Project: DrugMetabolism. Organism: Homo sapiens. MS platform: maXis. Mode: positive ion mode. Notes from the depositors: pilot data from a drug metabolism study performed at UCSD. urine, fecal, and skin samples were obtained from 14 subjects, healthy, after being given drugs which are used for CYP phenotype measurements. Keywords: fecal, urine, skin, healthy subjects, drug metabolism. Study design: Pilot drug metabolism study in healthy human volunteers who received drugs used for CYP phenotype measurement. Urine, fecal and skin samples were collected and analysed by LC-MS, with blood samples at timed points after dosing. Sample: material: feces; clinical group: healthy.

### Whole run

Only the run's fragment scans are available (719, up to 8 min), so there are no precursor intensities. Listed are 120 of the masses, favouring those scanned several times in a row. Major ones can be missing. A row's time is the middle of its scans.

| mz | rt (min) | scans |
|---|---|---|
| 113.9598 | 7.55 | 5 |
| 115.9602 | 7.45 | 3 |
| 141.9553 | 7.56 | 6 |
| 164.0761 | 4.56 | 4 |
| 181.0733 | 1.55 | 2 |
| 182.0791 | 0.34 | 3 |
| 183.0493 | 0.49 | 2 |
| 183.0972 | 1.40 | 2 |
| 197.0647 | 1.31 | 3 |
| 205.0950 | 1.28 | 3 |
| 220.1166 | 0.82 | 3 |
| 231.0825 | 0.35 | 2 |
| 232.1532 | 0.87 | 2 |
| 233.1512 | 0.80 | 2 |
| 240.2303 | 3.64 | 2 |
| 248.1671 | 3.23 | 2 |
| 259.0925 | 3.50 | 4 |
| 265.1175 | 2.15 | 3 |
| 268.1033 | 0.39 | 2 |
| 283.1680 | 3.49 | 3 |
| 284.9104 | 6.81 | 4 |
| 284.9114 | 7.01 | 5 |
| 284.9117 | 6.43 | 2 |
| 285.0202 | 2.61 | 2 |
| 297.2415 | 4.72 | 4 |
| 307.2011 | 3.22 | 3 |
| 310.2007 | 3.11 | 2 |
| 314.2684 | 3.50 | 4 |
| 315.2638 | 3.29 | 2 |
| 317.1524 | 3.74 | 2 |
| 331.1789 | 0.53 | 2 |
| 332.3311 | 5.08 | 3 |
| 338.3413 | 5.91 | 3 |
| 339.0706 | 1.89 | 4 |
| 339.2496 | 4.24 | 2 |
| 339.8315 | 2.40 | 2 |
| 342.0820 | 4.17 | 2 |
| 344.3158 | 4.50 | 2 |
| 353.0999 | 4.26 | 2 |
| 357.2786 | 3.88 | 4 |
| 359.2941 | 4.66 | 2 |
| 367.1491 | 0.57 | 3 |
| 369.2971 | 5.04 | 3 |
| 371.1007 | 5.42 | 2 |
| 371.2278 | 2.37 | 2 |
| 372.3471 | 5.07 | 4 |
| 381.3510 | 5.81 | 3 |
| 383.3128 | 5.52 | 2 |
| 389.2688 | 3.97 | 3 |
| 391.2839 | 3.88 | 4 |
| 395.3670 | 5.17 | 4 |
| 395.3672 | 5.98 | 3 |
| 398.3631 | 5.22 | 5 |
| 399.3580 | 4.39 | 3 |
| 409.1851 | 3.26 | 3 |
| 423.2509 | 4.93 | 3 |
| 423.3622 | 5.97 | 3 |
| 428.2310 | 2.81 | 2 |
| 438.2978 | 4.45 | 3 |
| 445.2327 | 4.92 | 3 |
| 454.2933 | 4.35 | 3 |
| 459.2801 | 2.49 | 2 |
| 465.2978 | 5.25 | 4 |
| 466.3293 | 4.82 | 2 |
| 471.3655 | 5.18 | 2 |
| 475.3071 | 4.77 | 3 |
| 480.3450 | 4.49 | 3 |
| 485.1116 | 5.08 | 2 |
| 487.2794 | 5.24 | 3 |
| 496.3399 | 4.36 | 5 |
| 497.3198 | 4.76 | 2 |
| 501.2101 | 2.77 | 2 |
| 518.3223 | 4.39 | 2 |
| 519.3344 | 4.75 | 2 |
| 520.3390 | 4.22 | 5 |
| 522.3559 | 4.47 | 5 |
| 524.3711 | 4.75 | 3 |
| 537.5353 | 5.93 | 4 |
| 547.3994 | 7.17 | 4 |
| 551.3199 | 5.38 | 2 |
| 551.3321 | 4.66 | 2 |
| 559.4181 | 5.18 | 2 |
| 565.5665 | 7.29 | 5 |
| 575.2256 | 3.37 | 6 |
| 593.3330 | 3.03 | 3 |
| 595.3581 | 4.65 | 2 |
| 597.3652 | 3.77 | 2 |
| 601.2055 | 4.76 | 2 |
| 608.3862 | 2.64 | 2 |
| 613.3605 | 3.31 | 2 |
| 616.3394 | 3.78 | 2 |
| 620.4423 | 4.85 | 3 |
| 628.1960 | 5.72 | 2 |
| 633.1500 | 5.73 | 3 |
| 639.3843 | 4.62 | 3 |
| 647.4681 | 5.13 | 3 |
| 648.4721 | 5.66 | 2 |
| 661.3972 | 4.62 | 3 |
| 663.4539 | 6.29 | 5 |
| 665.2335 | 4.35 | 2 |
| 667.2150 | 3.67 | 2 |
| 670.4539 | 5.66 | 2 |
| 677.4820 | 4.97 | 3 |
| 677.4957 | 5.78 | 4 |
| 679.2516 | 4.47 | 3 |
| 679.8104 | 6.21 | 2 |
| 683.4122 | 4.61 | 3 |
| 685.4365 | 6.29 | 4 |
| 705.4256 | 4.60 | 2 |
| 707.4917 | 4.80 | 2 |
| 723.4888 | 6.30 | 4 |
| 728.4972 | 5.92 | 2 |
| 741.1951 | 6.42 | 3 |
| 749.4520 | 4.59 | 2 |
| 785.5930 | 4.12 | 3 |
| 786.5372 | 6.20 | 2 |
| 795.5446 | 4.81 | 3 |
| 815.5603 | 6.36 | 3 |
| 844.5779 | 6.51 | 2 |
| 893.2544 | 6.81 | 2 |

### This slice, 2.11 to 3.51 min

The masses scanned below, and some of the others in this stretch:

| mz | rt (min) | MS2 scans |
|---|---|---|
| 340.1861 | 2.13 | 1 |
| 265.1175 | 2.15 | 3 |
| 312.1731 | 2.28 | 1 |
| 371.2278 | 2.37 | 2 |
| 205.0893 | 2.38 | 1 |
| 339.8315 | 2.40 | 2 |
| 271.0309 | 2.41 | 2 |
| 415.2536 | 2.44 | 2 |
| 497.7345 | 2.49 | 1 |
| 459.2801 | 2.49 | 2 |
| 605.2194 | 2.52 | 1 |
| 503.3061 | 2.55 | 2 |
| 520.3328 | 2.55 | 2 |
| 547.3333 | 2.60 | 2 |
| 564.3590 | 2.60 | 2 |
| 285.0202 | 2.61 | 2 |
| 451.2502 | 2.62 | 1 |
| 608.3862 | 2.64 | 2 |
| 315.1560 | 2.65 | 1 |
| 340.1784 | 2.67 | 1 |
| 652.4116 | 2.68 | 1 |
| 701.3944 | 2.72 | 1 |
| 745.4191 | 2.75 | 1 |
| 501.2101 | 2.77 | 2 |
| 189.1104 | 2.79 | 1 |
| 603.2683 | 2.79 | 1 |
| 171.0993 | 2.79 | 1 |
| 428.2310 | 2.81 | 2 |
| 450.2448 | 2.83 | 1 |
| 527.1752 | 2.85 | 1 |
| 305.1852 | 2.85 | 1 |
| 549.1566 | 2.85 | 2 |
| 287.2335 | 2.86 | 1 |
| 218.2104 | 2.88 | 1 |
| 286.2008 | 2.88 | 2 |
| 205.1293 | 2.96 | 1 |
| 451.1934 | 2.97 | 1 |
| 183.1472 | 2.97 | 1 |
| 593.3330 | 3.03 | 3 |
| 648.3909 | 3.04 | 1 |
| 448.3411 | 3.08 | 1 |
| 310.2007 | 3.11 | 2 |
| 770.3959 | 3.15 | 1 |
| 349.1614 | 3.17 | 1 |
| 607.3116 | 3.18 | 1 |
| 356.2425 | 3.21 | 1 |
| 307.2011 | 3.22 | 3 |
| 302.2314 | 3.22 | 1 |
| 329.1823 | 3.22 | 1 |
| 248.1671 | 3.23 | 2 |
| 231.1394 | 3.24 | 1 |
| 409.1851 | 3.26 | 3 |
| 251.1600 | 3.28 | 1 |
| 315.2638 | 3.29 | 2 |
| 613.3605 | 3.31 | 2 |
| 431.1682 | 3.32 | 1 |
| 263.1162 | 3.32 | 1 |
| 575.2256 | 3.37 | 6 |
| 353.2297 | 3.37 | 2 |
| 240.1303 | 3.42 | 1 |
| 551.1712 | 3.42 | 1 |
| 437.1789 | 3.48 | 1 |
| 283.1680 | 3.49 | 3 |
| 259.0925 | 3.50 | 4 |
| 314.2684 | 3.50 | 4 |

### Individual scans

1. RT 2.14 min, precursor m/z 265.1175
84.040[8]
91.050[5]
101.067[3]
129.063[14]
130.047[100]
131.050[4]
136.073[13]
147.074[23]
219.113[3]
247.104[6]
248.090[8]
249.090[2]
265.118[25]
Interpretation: C13H16N2O4, seen as [M+H]+. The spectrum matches Phenylacetylglutamine, NC(=O)CCC(NC(=O)Cc1ccccc1)C(=O)O (MSI level 2). Class: Carboxylic acids and derivatives.
Assigned peaks:
  265.118 precursor
  248.090 C13H14NO4+ (loss of NH3)
  247.104 C13H15N2O3+ (loss of H2O)
  147.074 C5H11N2O3+ from *NC(CCC(N)=O)C(=O)O
  91.050 C2H7N2O2+

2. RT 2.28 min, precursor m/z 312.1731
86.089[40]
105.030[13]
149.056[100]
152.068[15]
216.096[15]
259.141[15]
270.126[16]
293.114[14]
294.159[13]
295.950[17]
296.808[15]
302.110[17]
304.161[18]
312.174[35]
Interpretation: Mass differences fit H2O to 294.159, C3H6 to 270.126. No confident formula. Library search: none.

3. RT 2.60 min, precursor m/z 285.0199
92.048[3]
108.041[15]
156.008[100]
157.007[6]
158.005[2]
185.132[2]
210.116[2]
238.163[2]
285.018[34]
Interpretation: Composition C10H10ClN4O2S+; not identified further. Class: Benzene and substituted derivatives. Possibly formed in the source.

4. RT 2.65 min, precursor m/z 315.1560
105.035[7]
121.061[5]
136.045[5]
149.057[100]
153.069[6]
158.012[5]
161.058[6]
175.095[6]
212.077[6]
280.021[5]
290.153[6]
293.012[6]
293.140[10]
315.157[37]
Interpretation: Composition C19H23O4+; not identified further. This scan alone may not settle the call. Some main peaks are unassigned, so the spectrum may be mixed.

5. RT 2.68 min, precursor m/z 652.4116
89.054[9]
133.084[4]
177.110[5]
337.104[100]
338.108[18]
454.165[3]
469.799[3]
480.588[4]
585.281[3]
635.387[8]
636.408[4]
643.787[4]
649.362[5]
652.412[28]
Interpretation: Best ion formula, uncertain: C28H62NO15+. This scan alone may not settle the call.

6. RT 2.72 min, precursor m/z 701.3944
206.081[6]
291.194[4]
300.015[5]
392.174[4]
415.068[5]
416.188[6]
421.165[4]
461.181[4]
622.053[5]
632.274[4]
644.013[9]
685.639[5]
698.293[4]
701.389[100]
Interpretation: Composition C30H62NaO16+; not identified further. Another ion of the same compound would help confirm this.

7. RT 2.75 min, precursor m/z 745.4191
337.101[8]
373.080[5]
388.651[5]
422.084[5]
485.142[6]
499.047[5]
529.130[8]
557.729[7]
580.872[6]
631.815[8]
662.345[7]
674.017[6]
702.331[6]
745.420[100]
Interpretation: Best ion formula, uncertain: C32H66NaO17+. Another ion of the same compound would help confirm this.

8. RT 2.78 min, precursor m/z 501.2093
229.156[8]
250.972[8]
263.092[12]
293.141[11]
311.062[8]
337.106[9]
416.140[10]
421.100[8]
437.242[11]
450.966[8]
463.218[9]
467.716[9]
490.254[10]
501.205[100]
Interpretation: Composition C25H34NaO9+; not identified further. Another ion of the same compound would help confirm this.

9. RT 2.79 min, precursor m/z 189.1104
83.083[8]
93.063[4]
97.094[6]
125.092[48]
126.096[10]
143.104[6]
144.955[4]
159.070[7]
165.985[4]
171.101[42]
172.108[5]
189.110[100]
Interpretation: Tentatively Azelaic acid, O=C(O)CCCCCCCC(=O)O (C9H16O4, [M+H]+).

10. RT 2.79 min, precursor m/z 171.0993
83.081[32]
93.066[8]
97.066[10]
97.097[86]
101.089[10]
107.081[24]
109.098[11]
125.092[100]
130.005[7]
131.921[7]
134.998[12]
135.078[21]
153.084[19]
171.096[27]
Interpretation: Elutes with scan 9, and the two masses fit one molecule, C9H16O4, as [M+H]+ there and [M+H-H2O]+ here. Without that clue: Mass differences fit 2 H2O to 135.078. No confident formula. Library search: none.

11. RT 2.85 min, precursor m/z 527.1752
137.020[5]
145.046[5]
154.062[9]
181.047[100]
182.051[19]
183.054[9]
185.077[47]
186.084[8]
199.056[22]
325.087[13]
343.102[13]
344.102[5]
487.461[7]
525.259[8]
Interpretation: [M+H]+ of C24H30O13; a weak lead is COc1cc(C(=O)OCC2OC(Oc3cc(OC)c(OC)c(OC)c3)C(O)C(O)C2O)cc(OC)c1O or something close to it. Class: Tannins. This scan alone may not settle the call.
Assigned peaks:
  343.102 C15H19O9+
  325.087 C15H17O8+
  181.047 C9H9O4+

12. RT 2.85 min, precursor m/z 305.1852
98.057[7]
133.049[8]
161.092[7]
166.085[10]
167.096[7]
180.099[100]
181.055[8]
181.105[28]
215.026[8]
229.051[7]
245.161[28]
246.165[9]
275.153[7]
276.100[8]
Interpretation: Composition C17H25N2O3+; not identified further. This scan alone may not settle the call. Some main peaks are unassigned, so the spectrum may be mixed.

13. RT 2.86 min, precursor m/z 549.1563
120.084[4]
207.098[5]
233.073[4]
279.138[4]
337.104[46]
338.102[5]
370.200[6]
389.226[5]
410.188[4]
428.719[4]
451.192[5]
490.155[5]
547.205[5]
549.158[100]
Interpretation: Comes out with scan 11, and together they fit one molecule, C24H30O13, as [M+H]+ there and [M+Na]+ here. That would make the ion C24H30NaO13+.
Assigned peaks:
  549.158 precursor
  337.104 C18H18NaO5+
  279.138 C19H19O2+

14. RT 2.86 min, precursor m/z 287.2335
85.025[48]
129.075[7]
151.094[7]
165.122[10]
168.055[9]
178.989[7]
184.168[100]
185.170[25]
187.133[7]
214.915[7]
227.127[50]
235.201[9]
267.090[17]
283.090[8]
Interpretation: Composition C15H31N2O3+; not identified further. This scan alone may not settle the call.

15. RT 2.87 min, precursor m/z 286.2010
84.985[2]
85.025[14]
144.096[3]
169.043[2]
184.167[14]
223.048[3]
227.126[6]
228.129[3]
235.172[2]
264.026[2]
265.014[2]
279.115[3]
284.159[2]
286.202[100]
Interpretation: Best ion formula, uncertain: C15H28NO4+.

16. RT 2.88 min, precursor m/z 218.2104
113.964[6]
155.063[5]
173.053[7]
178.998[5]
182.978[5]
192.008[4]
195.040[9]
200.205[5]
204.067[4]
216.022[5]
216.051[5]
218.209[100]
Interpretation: Composition C12H28NO2+; not identified further. This scan alone may not settle the call.

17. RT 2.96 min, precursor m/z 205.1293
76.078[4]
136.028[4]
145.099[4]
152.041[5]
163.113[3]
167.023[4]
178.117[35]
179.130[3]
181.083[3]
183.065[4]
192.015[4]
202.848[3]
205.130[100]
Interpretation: Composition C10H18N2NaO+; not identified further. This scan alone may not settle the call.

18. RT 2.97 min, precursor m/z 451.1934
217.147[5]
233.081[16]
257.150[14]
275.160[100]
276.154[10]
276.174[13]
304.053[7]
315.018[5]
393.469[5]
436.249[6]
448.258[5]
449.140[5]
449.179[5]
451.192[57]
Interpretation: Best ion formula, uncertain: C21H32NaO9+.
Assigned peaks:
  451.192 precursor
  275.160 C15H24NaO3+
  233.081 C13H13O4+

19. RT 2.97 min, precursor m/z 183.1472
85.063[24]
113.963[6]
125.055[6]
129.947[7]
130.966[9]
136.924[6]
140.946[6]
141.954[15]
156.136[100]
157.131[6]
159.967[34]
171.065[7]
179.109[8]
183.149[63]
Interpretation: Composition C10H19N2O+; not identified further. This scan alone may not settle the call. Some main peaks are unassigned, so the spectrum may be mixed.

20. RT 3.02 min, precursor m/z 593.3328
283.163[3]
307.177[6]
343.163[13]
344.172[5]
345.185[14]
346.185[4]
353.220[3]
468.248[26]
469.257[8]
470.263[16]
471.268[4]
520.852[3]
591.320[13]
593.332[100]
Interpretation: Likely formula C33H44N4O6 ([M+H]+, ion C33H45N4O6+).
Possible structures for C33H44N4O6 [M+H]+ (probability):
  47% Urobilinogen, CCC1=C(C)C(Cc2[nH]c(Cc3[nH]c(CC4NC(=O)C(C)=C4CC)c(C)c3CCC(=O)O)c(CCC(=O)O)c2C)NC1=O
  5% CCC1=C(C)C(CC2=C(C)C(CCC(=O)O)C(=Cc3[nH]c(C=C4N=C(O)C(C)C4CC)c(C)c3CCC(=O)O)N2)NC1=O
  48% not listed
Assigned peaks:
  593.332 precursor
  469.257 C28H37O6+
  345.185 C24H25O2+
  344.172 C22H22N3O+

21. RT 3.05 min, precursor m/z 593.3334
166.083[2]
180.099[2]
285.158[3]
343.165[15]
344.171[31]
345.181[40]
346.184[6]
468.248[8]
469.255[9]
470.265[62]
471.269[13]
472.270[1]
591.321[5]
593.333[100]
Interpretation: Likely formula C33H44N4O6 ([M+H]+, ion C33H45N4O6+).
Possible structures for C33H44N4O6 [M+H]+ (probability):
  49% Urobilinogen, CCC1=C(C)C(Cc2[nH]c(Cc3[nH]c(CC4NC(=O)C(C)=C4CC)c(C)c3CCC(=O)O)c(CCC(=O)O)c2C)NC1=O
  3% CCC1=C(C)C(Cc2[nH]c(Cc3[nH]c(CC4NC(=O)C(CC)=C4C)c(C)c3CCC(=O)O)c(CCC(=O)O)c2C)NC1=O
  3% CCC=C(C)C(Cc1[nH]c(C=C2N=C(CC3NC(=O)C(C)=C3CC)C(C)=C2CCC(=O)O)c(CCC(=O)O)c1C)NC=O
  45% not listed
Assigned peaks:
  593.333 precursor
  469.255 C28H37O6+
  285.158 C17H21N2O2+

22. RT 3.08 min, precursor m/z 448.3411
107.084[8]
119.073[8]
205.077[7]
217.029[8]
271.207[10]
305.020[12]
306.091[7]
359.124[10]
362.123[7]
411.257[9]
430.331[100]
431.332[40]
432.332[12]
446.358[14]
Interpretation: Best ion formula, uncertain: C27H46NO4+.
Assigned peaks:
  430.331 C27H44NO3+ (loss of H2O)
  271.207 C19H27O+
  107.084 C8H11+

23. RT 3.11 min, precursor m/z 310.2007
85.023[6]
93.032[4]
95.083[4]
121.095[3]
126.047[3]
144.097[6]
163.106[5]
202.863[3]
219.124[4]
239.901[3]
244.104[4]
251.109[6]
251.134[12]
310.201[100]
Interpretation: Best ion formula, uncertain: C17H28NO4+. This scan alone may not settle the call.

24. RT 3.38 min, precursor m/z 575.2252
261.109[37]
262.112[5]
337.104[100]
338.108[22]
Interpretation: Best ion formula, uncertain: C31H36NaO9+.

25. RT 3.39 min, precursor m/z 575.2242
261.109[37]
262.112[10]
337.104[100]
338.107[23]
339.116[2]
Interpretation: Best ion formula, uncertain: C31H36NaO9+.

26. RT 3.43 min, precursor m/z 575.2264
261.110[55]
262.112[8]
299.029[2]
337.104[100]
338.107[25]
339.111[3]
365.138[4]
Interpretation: Best ion formula, uncertain: C31H36NaO9+.

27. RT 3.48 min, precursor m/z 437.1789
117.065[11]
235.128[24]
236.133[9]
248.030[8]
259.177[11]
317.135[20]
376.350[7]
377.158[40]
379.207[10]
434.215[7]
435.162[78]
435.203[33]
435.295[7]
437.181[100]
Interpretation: Best ion formula, uncertain: C20H30NaO9+. This scan alone may not settle the call.

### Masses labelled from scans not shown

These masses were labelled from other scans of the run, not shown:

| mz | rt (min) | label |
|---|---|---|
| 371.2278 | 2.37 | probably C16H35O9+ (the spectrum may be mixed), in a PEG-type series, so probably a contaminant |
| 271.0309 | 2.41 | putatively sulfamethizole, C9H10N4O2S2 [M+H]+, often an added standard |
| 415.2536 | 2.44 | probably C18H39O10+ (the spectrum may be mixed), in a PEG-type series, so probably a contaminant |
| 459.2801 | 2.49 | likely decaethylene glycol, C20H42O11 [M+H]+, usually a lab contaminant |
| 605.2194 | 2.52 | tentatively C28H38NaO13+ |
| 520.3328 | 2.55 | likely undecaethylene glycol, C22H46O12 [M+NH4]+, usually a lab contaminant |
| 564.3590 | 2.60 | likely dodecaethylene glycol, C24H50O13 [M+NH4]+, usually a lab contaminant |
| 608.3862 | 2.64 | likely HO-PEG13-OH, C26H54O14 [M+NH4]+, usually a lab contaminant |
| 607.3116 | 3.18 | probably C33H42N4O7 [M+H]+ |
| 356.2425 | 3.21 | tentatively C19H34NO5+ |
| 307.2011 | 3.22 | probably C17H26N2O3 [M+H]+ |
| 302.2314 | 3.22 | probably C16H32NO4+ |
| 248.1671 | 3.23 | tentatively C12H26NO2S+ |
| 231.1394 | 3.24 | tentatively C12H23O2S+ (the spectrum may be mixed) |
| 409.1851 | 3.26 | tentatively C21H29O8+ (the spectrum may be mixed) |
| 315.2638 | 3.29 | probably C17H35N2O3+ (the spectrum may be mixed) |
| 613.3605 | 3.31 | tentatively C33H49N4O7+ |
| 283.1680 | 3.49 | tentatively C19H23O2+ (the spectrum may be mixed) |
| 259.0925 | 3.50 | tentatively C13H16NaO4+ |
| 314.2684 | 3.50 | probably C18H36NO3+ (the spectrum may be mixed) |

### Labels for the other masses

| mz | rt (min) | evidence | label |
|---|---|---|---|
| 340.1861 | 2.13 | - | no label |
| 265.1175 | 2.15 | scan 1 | putatively Phenylacetylglutamine, C13H16N2O4 [M+H]+ |
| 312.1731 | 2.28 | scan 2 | no label |
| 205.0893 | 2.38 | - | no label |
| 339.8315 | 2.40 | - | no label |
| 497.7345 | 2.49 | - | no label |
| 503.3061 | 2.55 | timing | probably [M+H]+ of the molecule that gives 520.3328 (likely undecaethylene glycol), usually a lab contaminant |
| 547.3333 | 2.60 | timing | probably [M+H]+ of the molecule that gives 564.3590 (likely dodecaethylene glycol), usually a lab contaminant |
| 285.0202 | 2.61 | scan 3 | C10H10ClN4O2S+ |
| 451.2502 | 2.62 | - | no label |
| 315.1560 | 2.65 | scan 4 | probably C19H23O4+ (the spectrum may be mixed) |
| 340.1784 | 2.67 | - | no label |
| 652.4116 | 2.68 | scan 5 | tentatively C28H62NO15+ |
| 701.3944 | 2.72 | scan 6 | probably C30H62NaO16+ |
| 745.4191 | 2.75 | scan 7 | tentatively C32H66NaO17+ |
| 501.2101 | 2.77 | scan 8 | probably C25H34NaO9+ |
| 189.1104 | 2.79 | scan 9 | tentatively Azelaic acid, C9H16O4 [M+H]+ |
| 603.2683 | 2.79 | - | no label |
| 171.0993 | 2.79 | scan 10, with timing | probably [M+H-H2O]+ of the molecule that gives 189.1104 (tentatively Azelaic acid) |
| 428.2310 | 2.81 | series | likely an ethoxylated polymer, one of a series 44.026 Da apart in neutral mass |
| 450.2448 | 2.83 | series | likely an ethoxylated polymer, one of a series 44.026 Da apart in neutral mass |
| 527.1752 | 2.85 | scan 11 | tentatively COc1cc(C(=O)OCC2OC(Oc3cc(OC)c(OC)c(OC)c3)C(O)C(O)C2O)cc(OC)c1O or an isomer, C24H30O13 [M+H]+ |
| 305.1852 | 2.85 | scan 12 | probably C17H25N2O3+ (the spectrum may be mixed) |
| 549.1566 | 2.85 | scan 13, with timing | probably [M+Na]+ of the molecule that gives 527.1752 (C24H30O13) |
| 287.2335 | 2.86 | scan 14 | probably C15H31N2O3+ |
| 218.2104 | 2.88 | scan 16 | probably C12H28NO2+ |
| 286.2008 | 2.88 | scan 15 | tentatively C15H28NO4+ |
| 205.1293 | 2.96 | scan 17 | probably C10H18N2NaO+ |
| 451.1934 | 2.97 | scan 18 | tentatively C21H32NaO9+ |
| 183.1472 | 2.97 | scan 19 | probably C10H19N2O+ (the spectrum may be mixed) |
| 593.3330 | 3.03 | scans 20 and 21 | probably C33H44N4O6 [M+H]+ |
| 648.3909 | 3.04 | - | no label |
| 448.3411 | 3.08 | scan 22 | tentatively C27H46NO4+ |
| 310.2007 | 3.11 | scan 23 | tentatively C17H28NO4+ |
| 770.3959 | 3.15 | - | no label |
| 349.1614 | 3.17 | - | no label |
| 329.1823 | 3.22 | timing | probably [M+Na]+ of the molecule that gives 307.2011 (C17H26N2O3) |
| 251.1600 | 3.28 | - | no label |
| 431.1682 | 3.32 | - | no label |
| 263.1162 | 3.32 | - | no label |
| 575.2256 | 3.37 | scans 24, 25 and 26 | tentatively C31H36NaO9+ |
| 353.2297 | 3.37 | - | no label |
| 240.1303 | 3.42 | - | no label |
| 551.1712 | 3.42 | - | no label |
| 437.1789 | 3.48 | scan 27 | tentatively C20H30NaO9+ |

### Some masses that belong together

- At 2.55 min, 2 masses probably come from one molecule, likely undecaethylene glycol (C22H46O12), usually a lab contaminant: 520.3328 [M+NH4]+ and 503.3061 [M+H]+.
- At 2.60 min, 2 masses probably come from one molecule, likely dodecaethylene glycol (C24H50O13), usually a lab contaminant: 564.3590 [M+NH4]+ and 547.3333 [M+H]+.
- At 2.79 min, 2 masses probably come from one molecule, tentatively Azelaic acid (C9H16O4): 189.1104 [M+H]+ and 171.0993 [M+H-H2O]+.
- At 2.85 min, 2 masses probably come from one molecule, tentatively COc1cc(C(=O)OCC2OC(Oc3cc(OC)c(OC)c(OC)c3)C(O)C(O)C2O)cc(OC)c1O or an isomer (C24H30O13): 527.1752 [M+H]+ and 549.1566 [M+Na]+.
- At 3.22 min, 2 masses probably come from one molecule, C17H26N2O3: 307.2011 [M+H]+ and 329.1823 [M+Na]+.